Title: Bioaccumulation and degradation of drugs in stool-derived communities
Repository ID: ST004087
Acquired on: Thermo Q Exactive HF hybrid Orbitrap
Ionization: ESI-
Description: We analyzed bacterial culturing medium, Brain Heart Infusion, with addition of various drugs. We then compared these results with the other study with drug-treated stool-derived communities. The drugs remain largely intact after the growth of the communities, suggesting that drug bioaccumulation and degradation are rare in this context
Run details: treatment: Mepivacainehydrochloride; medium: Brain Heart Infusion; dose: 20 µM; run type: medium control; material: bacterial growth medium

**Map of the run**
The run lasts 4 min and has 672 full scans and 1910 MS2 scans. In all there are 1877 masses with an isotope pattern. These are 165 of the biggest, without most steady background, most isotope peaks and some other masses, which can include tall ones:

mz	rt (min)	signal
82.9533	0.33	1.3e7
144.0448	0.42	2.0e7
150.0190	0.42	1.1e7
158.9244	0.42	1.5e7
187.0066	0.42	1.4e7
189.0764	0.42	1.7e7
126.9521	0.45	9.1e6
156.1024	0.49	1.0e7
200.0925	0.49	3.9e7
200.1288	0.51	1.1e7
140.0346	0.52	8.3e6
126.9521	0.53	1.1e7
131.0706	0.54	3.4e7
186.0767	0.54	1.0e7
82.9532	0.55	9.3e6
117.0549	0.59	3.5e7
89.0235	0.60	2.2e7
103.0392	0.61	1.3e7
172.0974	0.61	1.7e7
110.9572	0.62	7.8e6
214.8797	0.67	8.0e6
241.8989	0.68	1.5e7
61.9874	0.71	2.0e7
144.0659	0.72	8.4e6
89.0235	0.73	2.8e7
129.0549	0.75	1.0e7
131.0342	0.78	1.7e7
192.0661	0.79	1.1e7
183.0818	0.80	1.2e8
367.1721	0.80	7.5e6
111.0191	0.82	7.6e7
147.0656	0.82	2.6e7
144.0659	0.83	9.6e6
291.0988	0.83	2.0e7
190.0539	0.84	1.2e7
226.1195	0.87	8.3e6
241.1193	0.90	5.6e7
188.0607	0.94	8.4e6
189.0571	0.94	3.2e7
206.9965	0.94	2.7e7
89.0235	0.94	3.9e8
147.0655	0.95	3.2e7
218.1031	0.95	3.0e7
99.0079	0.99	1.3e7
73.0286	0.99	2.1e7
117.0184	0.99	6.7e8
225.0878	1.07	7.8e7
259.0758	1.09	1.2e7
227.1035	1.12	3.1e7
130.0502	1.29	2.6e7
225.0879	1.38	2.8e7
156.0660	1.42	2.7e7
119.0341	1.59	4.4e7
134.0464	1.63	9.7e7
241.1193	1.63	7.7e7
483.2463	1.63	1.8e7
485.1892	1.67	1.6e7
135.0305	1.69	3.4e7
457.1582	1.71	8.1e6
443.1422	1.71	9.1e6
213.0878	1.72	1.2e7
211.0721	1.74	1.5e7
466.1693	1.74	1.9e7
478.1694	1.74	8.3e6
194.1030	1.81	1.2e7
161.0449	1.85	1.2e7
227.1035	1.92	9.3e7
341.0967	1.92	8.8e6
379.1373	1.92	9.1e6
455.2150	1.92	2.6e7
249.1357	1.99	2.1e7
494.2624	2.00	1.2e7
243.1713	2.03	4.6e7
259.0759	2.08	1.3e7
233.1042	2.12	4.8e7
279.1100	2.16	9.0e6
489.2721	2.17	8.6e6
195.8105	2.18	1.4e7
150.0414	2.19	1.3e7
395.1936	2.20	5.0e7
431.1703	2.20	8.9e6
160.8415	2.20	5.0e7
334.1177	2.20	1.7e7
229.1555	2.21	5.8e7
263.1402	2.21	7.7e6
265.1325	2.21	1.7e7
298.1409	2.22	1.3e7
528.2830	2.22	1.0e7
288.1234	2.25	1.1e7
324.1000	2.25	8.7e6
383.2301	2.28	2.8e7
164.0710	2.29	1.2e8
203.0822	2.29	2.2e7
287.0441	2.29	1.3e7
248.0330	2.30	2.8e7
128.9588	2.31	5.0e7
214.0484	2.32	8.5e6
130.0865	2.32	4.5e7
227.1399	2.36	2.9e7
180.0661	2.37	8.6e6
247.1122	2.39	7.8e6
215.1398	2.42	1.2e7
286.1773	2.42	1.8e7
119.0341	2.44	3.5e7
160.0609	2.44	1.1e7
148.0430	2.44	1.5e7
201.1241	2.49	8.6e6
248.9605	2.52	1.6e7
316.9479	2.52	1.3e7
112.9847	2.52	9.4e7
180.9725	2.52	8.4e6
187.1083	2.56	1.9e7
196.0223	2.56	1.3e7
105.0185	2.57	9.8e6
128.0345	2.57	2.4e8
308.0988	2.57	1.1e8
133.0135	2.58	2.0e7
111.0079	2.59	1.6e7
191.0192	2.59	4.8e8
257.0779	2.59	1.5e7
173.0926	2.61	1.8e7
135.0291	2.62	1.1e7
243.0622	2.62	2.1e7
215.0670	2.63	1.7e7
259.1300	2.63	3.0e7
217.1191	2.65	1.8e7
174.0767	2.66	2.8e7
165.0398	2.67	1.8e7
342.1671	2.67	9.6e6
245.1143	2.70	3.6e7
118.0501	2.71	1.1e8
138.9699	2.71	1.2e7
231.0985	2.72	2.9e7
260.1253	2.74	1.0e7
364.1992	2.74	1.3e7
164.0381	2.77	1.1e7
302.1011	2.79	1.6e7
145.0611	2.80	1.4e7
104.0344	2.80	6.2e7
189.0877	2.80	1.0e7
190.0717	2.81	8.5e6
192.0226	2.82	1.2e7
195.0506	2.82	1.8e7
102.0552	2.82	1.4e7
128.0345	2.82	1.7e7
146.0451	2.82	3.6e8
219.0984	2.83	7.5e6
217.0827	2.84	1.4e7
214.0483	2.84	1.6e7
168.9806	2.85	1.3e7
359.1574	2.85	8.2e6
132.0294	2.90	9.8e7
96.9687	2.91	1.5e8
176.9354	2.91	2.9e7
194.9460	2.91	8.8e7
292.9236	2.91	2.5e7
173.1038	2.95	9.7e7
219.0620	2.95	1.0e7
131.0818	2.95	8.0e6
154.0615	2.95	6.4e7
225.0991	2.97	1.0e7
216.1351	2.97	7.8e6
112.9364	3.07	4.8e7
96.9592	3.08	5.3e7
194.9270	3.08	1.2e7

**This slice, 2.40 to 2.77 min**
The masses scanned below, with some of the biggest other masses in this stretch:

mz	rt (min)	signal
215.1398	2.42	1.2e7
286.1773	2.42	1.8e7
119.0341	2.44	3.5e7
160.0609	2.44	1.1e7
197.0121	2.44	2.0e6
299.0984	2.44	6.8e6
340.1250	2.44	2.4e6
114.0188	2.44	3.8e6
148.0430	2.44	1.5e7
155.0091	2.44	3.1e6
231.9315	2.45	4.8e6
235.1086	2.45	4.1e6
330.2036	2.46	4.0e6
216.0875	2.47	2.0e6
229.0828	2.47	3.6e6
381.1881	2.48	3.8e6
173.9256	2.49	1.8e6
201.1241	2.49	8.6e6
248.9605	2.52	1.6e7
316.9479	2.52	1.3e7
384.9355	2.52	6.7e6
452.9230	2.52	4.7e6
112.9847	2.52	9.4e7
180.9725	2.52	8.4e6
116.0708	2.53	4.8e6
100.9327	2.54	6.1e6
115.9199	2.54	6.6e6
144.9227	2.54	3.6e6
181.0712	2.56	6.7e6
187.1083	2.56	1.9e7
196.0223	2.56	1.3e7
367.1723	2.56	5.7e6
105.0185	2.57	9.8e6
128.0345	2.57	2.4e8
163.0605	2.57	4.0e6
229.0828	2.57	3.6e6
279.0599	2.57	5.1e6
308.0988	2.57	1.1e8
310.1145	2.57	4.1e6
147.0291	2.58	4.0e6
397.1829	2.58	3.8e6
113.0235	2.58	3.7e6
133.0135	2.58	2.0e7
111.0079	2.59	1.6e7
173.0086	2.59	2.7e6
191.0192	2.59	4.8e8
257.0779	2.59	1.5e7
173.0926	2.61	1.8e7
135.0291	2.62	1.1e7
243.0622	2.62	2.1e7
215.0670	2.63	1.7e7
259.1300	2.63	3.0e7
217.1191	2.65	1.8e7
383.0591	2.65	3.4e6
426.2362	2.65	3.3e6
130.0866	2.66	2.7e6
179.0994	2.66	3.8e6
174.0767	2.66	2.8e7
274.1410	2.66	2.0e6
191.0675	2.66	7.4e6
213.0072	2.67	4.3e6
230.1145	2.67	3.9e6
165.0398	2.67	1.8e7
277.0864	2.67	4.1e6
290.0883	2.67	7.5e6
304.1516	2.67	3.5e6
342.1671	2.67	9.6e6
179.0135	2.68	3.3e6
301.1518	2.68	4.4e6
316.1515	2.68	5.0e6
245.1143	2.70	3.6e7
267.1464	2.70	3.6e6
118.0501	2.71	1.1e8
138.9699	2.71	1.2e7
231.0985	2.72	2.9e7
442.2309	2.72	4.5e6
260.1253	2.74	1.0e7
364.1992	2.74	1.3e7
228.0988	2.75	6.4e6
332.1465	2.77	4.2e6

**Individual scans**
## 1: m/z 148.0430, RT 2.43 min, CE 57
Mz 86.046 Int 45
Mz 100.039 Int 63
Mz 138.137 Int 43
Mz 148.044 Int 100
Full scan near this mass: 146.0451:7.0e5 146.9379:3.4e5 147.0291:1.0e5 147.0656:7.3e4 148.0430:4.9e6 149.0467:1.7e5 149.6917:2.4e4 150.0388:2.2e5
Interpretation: Ion formula probably C5H10NO2S-.

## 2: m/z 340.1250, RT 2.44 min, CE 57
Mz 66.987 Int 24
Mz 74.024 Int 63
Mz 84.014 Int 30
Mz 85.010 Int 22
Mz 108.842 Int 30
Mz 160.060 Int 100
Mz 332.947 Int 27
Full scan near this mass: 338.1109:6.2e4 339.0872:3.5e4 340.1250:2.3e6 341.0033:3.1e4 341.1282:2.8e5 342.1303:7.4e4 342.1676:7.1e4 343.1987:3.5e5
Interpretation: Neutral losses: C6H12O6 to 160.060.

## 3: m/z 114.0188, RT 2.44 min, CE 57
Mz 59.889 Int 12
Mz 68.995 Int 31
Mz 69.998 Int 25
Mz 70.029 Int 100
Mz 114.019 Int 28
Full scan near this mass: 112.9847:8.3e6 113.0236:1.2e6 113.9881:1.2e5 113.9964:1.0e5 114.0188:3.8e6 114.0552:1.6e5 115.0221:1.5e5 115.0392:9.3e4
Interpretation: C4H4NO3-; most likely C4H5NO3 as [M-H]-. No structure assigned.
Possible structures for C4H5NO3 [M-H]- (probability):
- Maleamic acid, NC(=O)C=CC(=O)O (37%)
- 4-hydroxyiminobut-2-enoic acid, O=C(O)C=CC=NO (5%)
- 4-oxoazetidine-2-carboxylic acid, O=C1CC(C(=O)O)N1 (5%)
- other (53%)
Peaks:
- 70.029 C3H4NO- loss of CO2
- 114.019 C4H4NO3- precursor

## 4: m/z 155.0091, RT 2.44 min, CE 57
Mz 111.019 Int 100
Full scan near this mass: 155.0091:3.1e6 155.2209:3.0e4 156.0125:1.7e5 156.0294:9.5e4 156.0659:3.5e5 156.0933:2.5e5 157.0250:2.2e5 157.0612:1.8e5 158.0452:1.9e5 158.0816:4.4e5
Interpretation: Likely Orotic acid, O=C(O)c1cc(O)nc(O)n1 (C5H4N2O4, [M-H]-).
Possible structures for C5H4N2O4 [M-H]- (probability):
- Orotic acid, O=C(O)c1cc(O)nc(O)n1 (73%)
- other (27%)
Peaks:
- 111.019 C4H3N2O2- loss of CO2

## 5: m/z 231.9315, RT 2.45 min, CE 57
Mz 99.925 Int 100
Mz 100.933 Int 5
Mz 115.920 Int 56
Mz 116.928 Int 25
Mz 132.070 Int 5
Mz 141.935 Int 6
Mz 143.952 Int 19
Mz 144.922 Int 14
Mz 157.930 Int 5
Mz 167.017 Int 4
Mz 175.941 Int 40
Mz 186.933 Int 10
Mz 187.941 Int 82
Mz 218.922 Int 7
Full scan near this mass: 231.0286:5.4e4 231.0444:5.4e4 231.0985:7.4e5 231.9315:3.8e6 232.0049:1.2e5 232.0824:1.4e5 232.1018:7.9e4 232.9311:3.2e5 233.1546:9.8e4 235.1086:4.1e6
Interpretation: Reads as inorganic or metal-containing ion.

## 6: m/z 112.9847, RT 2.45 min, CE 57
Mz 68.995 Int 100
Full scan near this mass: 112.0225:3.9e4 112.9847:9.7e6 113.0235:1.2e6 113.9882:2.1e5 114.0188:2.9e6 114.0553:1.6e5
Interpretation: Likely Trifluoroacetic acid, O=C(O)C(F)(F)F (C2HF3O2, [M-H]-). Class: Carboxylic acids and derivatives.
Possible structures for C2HF3O2 [M-H]- (probability):
- Trifluoroacetic acid, O=C(O)C(F)(F)F (82%)
- other (18%)
Peaks:
- 68.995 CF3- loss of CO2

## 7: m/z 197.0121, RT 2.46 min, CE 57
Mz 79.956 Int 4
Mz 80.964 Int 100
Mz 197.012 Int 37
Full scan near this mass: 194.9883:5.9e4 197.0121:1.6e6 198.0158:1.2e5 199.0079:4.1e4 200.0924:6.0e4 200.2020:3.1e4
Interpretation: C5H9O6S-; most likely C5H10O6S as [M-H]-. No structure assigned.
Peaks:
- 80.964 HO3S-
- 197.012 C5H9O6S- precursor

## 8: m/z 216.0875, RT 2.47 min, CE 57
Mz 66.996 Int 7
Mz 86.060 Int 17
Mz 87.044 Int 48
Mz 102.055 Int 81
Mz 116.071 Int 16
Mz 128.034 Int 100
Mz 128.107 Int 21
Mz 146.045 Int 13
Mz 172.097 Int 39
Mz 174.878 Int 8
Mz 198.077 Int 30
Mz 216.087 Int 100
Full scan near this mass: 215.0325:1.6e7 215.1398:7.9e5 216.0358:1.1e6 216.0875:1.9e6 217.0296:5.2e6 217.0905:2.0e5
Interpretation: Likely 2-(butanoylamino)pentanedioic acid, CCCC(=O)NC(CCC(=O)O)C(=O)O (C9H15NO5, [M-H]-). Class: Carboxylic acids and derivatives.
Possible structures for C9H15NO5 [M-H]- (probability):
- 2-(butanoylamino)pentanedioic acid, CCCC(=O)NC(CCC(=O)O)C(=O)O (72%)
- 2-(2-methylpropanoylamino)pentanedioic acid, CC(C)C(=O)NC(CCC(=O)O)C(=O)O (in silico) (5%)
- other (23%)
Peaks:
- 86.060 C4H8NO- from *NC(=O)CCC
- 87.044 C4H7O2-
- 102.055 C4H8NO2-
- 116.071 C5H10NO2-
- 128.034 C5H6NO3- loss of C4H8O2
- 128.107 C7H14NO- loss of C2O4
- 146.045 C5H8NO4- from *NC(CCC(=O)O)C(=O)O
- 172.097 C8H14NO3- loss of CO2
- 198.077 C9H12NO4- loss of H2O
- 216.087 C9H14NO5- precursor

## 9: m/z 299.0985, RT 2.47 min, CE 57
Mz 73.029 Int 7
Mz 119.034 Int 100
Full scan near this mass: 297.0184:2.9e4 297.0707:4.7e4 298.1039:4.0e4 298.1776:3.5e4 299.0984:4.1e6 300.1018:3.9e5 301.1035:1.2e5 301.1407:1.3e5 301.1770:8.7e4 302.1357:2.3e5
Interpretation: Ion formula probably C10H19O10-. Another ion of the same compound would help confirm this.
Peaks:
- 73.029 C3H5O2-
- 119.034 C4H7O4-

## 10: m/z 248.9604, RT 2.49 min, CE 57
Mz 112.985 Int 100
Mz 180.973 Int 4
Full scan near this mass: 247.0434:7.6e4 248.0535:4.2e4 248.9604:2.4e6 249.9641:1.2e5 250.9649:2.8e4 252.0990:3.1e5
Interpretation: Reads as inorganic or metal-containing ion.

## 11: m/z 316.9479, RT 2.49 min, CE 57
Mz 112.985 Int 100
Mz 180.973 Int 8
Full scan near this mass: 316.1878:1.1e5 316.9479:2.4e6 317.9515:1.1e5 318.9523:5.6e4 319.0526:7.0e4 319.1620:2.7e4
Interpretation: Probably not a sample metabolite as such: salt cluster ion, C5H5O10Na4-. A better scan would help confirm this.

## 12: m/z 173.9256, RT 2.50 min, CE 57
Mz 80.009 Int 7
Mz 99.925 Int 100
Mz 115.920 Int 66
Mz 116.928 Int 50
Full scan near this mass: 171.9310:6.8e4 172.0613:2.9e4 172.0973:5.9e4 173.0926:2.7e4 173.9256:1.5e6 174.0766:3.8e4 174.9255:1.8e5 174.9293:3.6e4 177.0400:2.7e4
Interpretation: Reads as metal adduct ion.

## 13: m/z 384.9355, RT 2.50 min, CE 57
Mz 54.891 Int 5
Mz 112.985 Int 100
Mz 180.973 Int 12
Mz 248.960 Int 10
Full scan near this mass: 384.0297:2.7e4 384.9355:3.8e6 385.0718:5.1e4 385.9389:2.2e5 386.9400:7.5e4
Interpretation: Probably not a sample metabolite as such: salt cluster ion, C6O6F9Na2-.

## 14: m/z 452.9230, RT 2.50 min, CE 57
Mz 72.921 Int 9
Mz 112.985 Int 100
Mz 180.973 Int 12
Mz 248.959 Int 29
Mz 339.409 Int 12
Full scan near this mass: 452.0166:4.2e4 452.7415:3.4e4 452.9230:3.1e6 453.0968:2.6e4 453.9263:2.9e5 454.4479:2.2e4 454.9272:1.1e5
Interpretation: Probably not a sample metabolite as such: salt cluster ion, C7H7O14Na6-.

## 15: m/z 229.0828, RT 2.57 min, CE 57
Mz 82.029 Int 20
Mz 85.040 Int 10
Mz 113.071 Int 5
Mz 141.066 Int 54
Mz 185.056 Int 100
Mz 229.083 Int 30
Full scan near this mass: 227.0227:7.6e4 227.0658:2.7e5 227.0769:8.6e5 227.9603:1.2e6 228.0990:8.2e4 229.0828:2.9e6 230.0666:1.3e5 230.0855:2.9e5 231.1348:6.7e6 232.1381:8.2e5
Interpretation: Likely CC(O)C(NC(=O)C1CCC(=O)N1)C(=O)O or a close isomer (C9H14N2O5, [M-H]-). Class: Carboxylic acids and derivatives.
Peaks:
- 82.029 C4H4NO-
- 85.040 C3H5N2O-
- 113.071 C5H9N2O-
- 141.066 C6H9N2O2- loss of C3H4O3
- 185.056 C7H9N2O4- loss of C2H4O
- 229.083 C9H13N2O5- precursor

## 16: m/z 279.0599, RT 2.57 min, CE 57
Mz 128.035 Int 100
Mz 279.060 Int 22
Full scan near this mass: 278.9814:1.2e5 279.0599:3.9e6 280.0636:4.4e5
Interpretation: [M+Na-2H]- of C10H14N2O6; a weak lead is PyroGlu-Glu, O=C(O)CCC(NC(=O)C1CCC(=O)N1)C(=O)O or something close to it. Class: Carboxylic acids and derivatives. Another ion of the same compound would help confirm this.
Peaks:
- 128.035 C5H6NO3-
- 279.060 C10H12N2NaO6- precursor

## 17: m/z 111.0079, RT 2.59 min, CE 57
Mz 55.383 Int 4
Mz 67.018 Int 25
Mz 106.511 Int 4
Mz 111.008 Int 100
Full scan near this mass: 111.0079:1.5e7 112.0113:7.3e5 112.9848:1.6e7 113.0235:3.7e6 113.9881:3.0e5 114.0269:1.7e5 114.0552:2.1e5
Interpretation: C5H3O3-; most likely C5H4O3 as [M-H]-. No structure assigned. A better scan would help confirm this.
Possible structures for C5H4O3 [M-H]- (probability):
- 3-Furoic acid, O=C(O)c1ccoc1 (32%)
- 5-oxo-2H-furan-3-carbaldehyde, O=CC1=CC(=O)OC1 (5%)
- 2-Furoic acid, O=C(O)c1ccco1 (4%)
- other (59%)
Peaks:
- 67.018 C4H3O- loss of CO2
- 111.008 C5H3O3- precursor

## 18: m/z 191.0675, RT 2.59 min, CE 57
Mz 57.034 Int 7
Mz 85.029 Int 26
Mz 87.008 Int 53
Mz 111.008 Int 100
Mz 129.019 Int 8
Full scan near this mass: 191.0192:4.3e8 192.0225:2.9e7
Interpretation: Ion formula probably C6H11N2O5-. The spectrum may be mixed.
Peaks:
- 57.034 C3H5O-
- 85.029 C4H5O2-
- 87.008 C3H3O3-
- 111.008 C5H3O3-
- 129.019 C5H5O4- loss of CH6N2O

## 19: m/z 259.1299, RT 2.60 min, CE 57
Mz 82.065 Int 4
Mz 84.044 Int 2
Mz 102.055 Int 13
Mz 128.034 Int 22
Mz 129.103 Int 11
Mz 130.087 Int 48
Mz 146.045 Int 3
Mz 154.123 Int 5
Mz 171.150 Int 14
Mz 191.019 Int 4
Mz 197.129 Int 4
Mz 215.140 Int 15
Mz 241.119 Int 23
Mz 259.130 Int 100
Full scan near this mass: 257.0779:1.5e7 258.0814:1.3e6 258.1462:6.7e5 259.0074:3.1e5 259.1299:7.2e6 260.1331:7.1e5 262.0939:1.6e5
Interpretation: [M-H]- of C11H20N2O5; a weak lead is Leu-Glu, CC(C)CC(N)C(=O)NC(CCC(=O)O)C(=O)O or something close to it. Class: Carboxylic acids and derivatives.
Possible structures for C11H20N2O5 [M-H]- (probability):
- Leu-Glu, CC(C)CC(N)C(=O)NC(CCC(=O)O)C(=O)O (10%)
- Isoleucylglutamate, CCC(C)C(N)C(=O)NC(CCC(=O)O)C(=O)O (7%)
- other (83%)
Peaks:
- 82.065 C5H8N-
- 84.044 C4H6NO-
- 102.055 C4H8NO2-
- 128.034 C5H6NO3-
- 129.103 C6H13N2O-
- 130.087 C6H12NO2-
- 146.045 C5H8NO4-
- 154.123 C9H16NO-
- 171.150 C9H19N2O- loss of C2O4
- 197.129 C10H17N2O2- loss of CH2O3
- 215.140 C10H19N2O3- loss of CO2
- 241.119 C11H17N2O4- loss of H2O
- 259.130 C11H19N2O5- precursor

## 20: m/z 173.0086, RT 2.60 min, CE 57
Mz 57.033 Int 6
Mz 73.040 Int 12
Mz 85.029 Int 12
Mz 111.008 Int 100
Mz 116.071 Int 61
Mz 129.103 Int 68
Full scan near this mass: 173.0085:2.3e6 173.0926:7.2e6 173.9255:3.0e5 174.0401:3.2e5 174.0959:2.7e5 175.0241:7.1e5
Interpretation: C6H5O6-; most likely C6H6O6 as [M-H]-. No structure assigned. The spectrum may be mixed.

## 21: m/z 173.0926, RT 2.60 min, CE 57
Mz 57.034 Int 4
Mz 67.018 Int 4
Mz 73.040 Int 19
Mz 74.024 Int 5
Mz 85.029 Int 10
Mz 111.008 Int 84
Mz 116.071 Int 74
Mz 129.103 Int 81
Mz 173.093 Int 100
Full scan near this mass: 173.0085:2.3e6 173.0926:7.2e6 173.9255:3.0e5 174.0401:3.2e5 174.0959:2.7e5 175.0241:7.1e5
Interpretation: [M-H]- of C7H14N2O3; a weak lead is Gly-Val, CC(C)C(NC(=O)CN)C(=O)O or something close to it. Class: Carboxylic acids and derivatives.
Peaks:
- 57.034 C3H5O-
- 67.018 C4H3O-
- 73.040 C2H5N2O-
- 74.024 C2H4NO2- loss of C5H9NO
- 85.029 C4H5O2- loss of C3H8N2O
- 116.071 C5H10NO2- loss of C2H3NO
- 129.103 C6H13N2O- loss of CO2
- 173.093 C7H13N2O3- precursor

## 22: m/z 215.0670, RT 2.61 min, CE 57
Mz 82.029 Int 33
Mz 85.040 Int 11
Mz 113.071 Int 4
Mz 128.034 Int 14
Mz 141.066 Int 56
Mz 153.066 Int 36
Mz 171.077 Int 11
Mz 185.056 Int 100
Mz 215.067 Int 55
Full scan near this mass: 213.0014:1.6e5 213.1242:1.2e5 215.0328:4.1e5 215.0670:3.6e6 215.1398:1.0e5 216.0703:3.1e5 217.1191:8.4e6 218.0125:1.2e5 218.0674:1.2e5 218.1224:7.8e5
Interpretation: Likely O=C1CCC(C(=O)NC(CO)C(=O)O)N1 or a close isomer (C8H12N2O5, [M-H]-).
Peaks:
- 82.029 C4H4NO-
- 85.040 C3H5N2O-
- 113.071 C5H9N2O-
- 128.034 C5H6NO3- loss of C3H5NO2
- 141.066 C6H9N2O2- loss of C2H2O3
- 153.066 C7H9N2O2- loss of CH2O3
- 171.077 C7H11N2O3- loss of CO2
- 185.056 C7H9N2O4- loss of CH2O
- 215.067 C8H11N2O5- precursor

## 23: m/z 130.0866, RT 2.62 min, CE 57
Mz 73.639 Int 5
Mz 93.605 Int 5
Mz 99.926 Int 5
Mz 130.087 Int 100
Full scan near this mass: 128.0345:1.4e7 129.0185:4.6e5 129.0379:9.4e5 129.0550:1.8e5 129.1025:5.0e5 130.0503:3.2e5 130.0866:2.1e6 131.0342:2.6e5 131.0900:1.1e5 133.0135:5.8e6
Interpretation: Ion formula probably C6H12NO2-. A better scan would help confirm this.

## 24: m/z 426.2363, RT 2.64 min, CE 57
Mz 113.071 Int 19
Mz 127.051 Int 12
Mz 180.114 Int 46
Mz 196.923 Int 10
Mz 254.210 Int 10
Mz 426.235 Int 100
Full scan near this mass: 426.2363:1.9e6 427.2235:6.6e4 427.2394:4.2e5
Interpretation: No confident match or formula.

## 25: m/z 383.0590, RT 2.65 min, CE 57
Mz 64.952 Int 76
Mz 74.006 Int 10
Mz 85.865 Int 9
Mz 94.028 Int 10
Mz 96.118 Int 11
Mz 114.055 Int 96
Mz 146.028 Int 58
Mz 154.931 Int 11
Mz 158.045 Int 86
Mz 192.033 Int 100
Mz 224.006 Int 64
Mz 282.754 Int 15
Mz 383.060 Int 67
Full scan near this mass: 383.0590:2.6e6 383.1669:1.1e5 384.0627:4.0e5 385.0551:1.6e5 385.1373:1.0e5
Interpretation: Ion formula probably C12H19N2O8S2-. Class: Carboxylic acids and derivatives.
Peaks:
- 64.952 HS2-
- 74.006 C2H4NS-
- 94.028 C5H4NO-
- 114.055 C5H8NO2-
- 146.028 C5H8NO2S-
- 158.045 C6H8NO4-
- 192.033 C6H10NO4S-
- 383.060 C12H19N2O8S2- precursor

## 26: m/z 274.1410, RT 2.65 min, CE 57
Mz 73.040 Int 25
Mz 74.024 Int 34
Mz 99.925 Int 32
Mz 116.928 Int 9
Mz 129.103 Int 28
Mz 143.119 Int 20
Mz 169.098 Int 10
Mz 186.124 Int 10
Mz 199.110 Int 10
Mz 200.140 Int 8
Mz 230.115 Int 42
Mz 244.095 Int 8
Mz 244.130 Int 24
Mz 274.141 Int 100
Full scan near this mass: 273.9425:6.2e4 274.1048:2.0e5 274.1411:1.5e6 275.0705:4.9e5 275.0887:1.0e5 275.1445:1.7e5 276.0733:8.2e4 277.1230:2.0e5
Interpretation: C11H20N3O5-; most likely C11H21N3O5 as [M-H]-. No structure assigned.
Peaks:
- 73.040 C2H5N2O-
- 74.024 C2H4NO2-
- 129.103 C6H13N2O-
- 143.119 C7H15N2O-
- 169.098 C8H13N2O2-
- 186.124 C8H16N3O2- loss of C3H4O3
- 200.140 C9H18N3O2- loss of C2H2O3
- 244.130 C10H18N3O4- loss of CH2O
- 274.141 C11H20N3O5- precursor

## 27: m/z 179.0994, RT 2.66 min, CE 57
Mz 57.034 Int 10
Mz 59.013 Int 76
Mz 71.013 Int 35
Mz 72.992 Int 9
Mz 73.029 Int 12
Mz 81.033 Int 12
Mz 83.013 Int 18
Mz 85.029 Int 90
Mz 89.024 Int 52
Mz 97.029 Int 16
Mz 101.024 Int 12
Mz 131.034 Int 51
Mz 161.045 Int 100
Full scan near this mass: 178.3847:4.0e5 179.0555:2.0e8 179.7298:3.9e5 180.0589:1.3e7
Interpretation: Unassigned. The spectrum may be mixed.

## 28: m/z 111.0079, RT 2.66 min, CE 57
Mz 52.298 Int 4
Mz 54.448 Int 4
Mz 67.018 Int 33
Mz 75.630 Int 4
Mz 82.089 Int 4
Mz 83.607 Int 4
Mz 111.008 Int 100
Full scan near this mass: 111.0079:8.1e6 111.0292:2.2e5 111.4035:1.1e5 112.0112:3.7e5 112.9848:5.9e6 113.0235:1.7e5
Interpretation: C5H3O3-; most likely C5H4O3 as [M-H]-. No structure assigned. A better scan would help confirm this.
Possible structures for C5H4O3 [M-H]- (probability):
- Citraconic anhydride, CC1=CC(=O)OC1=O (8%)
- 2-Furoic acid, O=C(O)c1ccco1 (5%)
- 4-hydroxy-5-methylidenefuran-2-one, C=C1OC(=O)C=C1O (4%)
- 3-Furoic acid, O=C(O)c1ccoc1 (3%)
- other (80%)
Peaks:
- 67.018 C4H3O- loss of CO2
- 111.008 C5H3O3- precursor

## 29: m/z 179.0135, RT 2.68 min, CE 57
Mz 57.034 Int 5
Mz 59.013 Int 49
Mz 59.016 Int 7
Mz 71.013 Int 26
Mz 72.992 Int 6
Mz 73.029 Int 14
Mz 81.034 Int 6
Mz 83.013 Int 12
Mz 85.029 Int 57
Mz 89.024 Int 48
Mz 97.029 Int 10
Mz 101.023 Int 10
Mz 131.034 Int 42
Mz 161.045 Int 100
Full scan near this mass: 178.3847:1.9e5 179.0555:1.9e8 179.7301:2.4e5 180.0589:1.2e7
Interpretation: Unassigned. The spectrum may be mixed.

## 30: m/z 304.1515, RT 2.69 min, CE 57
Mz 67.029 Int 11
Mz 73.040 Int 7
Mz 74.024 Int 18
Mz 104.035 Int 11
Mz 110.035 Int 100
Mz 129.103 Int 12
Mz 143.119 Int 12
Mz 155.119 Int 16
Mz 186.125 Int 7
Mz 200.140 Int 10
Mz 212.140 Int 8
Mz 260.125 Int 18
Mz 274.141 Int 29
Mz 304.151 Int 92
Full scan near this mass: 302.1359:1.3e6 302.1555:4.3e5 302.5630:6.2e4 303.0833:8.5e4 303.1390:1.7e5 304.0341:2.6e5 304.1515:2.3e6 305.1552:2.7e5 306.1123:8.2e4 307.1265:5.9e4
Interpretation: Ion formula probably C12H22N3O6-.
Peaks:
- 67.029 C3H3N2-
- 73.040 C2H5N2O-
- 74.024 C2H4NO2-
- 104.035 C3H6NO3-
- 110.035 C4H4N3O-
- 129.103 C6H13N2O-
- 143.119 C7H15N2O-
- 155.119 C8H15N2O-
- 212.140 C10H18N3O2- loss of C2H4O4
- 274.141 C11H20N3O5- loss of CH2O
- 304.151 C12H22N3O6- precursor

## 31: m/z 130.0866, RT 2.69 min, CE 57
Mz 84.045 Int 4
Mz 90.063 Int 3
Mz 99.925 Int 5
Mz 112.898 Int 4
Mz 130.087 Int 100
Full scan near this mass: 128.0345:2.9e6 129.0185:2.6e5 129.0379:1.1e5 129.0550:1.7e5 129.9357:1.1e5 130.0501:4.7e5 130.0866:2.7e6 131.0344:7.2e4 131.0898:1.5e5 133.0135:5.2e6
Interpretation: Ion formula probably C6H12NO2-. A better scan would help confirm this.

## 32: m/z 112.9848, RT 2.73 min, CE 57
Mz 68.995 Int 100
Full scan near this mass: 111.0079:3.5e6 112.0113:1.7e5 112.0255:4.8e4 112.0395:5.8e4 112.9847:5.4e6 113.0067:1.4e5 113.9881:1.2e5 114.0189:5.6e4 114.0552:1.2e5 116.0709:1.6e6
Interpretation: Tentatively Trifluoroacetic acid, O=C(O)C(F)(F)F (C2HF3O2, [M-H]-).
Possible structures for C2HF3O2 [M-H]- (probability):
- Trifluoroacetic acid, O=C(O)C(F)(F)F (60%)
- other (40%)
Peaks:
- 68.995 CF3- loss of CO2

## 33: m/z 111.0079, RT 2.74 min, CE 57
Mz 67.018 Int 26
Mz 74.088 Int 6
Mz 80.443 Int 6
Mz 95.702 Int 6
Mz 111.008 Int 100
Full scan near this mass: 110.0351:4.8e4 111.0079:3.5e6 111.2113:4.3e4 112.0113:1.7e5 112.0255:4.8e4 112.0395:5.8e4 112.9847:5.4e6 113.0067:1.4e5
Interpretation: C5H3O3-; most likely C5H4O3 as [M-H]-. No structure assigned.
Possible structures for C5H4O3 [M-H]- (probability):
- 3-Furoic acid, O=C(O)c1ccoc1 (12%)
- 5-oxo-2H-furan-3-carbaldehyde, O=CC1=CC(=O)OC1 (4%)
- other (84%)
Peaks:
- 67.018 C4H3O- loss of CO2
- 111.008 C5H3O3- precursor

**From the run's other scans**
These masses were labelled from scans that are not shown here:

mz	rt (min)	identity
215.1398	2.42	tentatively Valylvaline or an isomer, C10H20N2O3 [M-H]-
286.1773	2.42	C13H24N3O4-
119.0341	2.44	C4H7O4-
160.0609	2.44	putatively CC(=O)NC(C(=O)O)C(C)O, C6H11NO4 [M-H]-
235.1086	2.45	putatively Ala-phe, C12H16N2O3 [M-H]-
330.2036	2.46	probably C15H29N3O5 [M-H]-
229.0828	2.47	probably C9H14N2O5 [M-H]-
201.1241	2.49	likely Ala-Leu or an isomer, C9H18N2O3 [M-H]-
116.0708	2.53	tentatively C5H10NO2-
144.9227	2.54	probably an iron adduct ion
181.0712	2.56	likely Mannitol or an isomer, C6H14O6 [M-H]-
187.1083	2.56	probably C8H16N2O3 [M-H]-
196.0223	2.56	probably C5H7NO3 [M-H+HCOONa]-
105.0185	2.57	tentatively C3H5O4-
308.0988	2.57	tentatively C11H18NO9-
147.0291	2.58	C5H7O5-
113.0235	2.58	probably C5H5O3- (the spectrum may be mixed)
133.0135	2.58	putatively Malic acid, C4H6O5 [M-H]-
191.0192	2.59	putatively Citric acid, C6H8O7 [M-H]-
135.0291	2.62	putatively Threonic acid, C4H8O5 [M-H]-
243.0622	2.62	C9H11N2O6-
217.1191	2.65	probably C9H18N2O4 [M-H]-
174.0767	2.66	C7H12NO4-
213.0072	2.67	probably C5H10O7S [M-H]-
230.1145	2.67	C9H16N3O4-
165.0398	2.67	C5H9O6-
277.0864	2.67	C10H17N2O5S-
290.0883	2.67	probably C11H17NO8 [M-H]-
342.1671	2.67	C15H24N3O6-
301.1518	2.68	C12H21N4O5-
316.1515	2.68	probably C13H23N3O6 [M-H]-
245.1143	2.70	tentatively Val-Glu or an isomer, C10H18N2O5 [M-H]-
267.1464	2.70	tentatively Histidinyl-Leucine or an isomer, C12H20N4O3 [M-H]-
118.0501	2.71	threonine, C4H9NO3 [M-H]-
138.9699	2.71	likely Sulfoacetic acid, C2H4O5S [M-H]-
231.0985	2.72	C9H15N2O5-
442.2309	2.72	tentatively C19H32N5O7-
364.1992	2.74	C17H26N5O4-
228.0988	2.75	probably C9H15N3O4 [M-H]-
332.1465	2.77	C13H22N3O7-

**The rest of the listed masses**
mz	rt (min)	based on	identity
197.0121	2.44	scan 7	probably C5H10O6S [M-H]-
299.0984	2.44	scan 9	tentatively C10H19O10-
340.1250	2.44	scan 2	no label
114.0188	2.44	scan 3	probably C4H5NO3 [M-H]-
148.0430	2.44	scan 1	tentatively C5H10NO2S-
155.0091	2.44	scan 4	likely Orotic acid, C5H4N2O4 [M-H]-
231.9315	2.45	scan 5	probably an inorganic or metal-containing ion
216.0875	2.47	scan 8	likely 2-(butanoylamino)pentanedioic acid, C9H15NO5 [M-H]-
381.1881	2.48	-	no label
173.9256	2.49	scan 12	probably a metal adduct ion
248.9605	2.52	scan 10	probably an inorganic or metal-containing ion
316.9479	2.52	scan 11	probably a salt cluster ion
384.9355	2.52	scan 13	probably a salt cluster ion
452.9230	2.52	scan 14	probably a salt cluster ion
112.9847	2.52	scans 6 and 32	likely Trifluoroacetic acid, C2HF3O2 [M-H]-, usually a lab contaminant
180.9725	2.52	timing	probably [M-H+HCOONa]- of the molecule that gives 112.9847 (likely Trifluoroacetic acid), usually a lab contaminant
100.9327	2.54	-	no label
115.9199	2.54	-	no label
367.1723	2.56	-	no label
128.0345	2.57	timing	probably [M-H]- of the molecule that gives 196.0223 (C5H7NO3)
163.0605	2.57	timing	probably [M-H-H2O]- of the molecule that gives 181.0712 (likely Mannitol or an isomer)
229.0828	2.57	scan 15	likely CC(O)C(NC(=O)C1CCC(=O)N1)C(=O)O or an isomer, C9H14N2O5 [M-H]-
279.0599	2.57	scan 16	tentatively PyroGlu-Glu or an isomer, C10H14N2O6 [M+Na-2H]-
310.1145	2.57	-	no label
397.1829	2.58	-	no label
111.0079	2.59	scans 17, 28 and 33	probably C5H4O3 [M-H]-
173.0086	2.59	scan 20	probably C6H6O6 [M-H]- (the spectrum may be mixed)
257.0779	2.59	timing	probably [M-H]- of the molecule that gives 279.0599 (tentatively PyroGlu-Glu or an isomer)
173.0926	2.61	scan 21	tentatively Gly-Val or an isomer, C7H14N2O3 [M-H]-
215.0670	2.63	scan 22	likely O=C1CCC(C(=O)NC(CO)C(=O)O)N1 or an isomer, C8H12N2O5 [M-H]-
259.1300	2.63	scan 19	tentatively Leu-Glu or an isomer, C11H20N2O5 [M-H]-
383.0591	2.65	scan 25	tentatively C12H19N2O8S2-
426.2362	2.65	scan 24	no label
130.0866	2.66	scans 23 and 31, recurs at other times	tentatively C6H12NO2- (perhaps background, or a peak's tail)
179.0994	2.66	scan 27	no label
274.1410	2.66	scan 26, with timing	C11H20N3O5-, probably an in-source fragment of the molecule that gives 304.1516 (tentatively C12H22N3O6-)
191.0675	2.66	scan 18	tentatively C6H11N2O5- (the spectrum may be mixed)
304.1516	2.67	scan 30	tentatively C12H22N3O6-
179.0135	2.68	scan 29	no label
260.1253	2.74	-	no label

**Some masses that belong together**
- At 2.52 min, 2 masses probably come from one molecule, likely Trifluoroacetic acid (C2HF3O2), usually a lab contaminant: 112.9847 [M-H]- and 180.9725 [M-H+HCOONa]-.
- At 2.56 min, 2 masses probably come from one molecule, likely Mannitol or an isomer (C6H14O6): 181.0712 [M-H]- and 163.0605 [M-H-H2O]-.
- At 2.56 min, 2 masses probably come from one molecule, C5H7NO3: 196.0223 [M-H+HCOONa]- and 128.0345 [M-H]-.
- At 2.57 min, 2 masses probably come from one molecule, tentatively PyroGlu-Glu or an isomer (C10H14N2O6): 279.0599 [M+Na-2H]- and 257.0779 [M-H]-.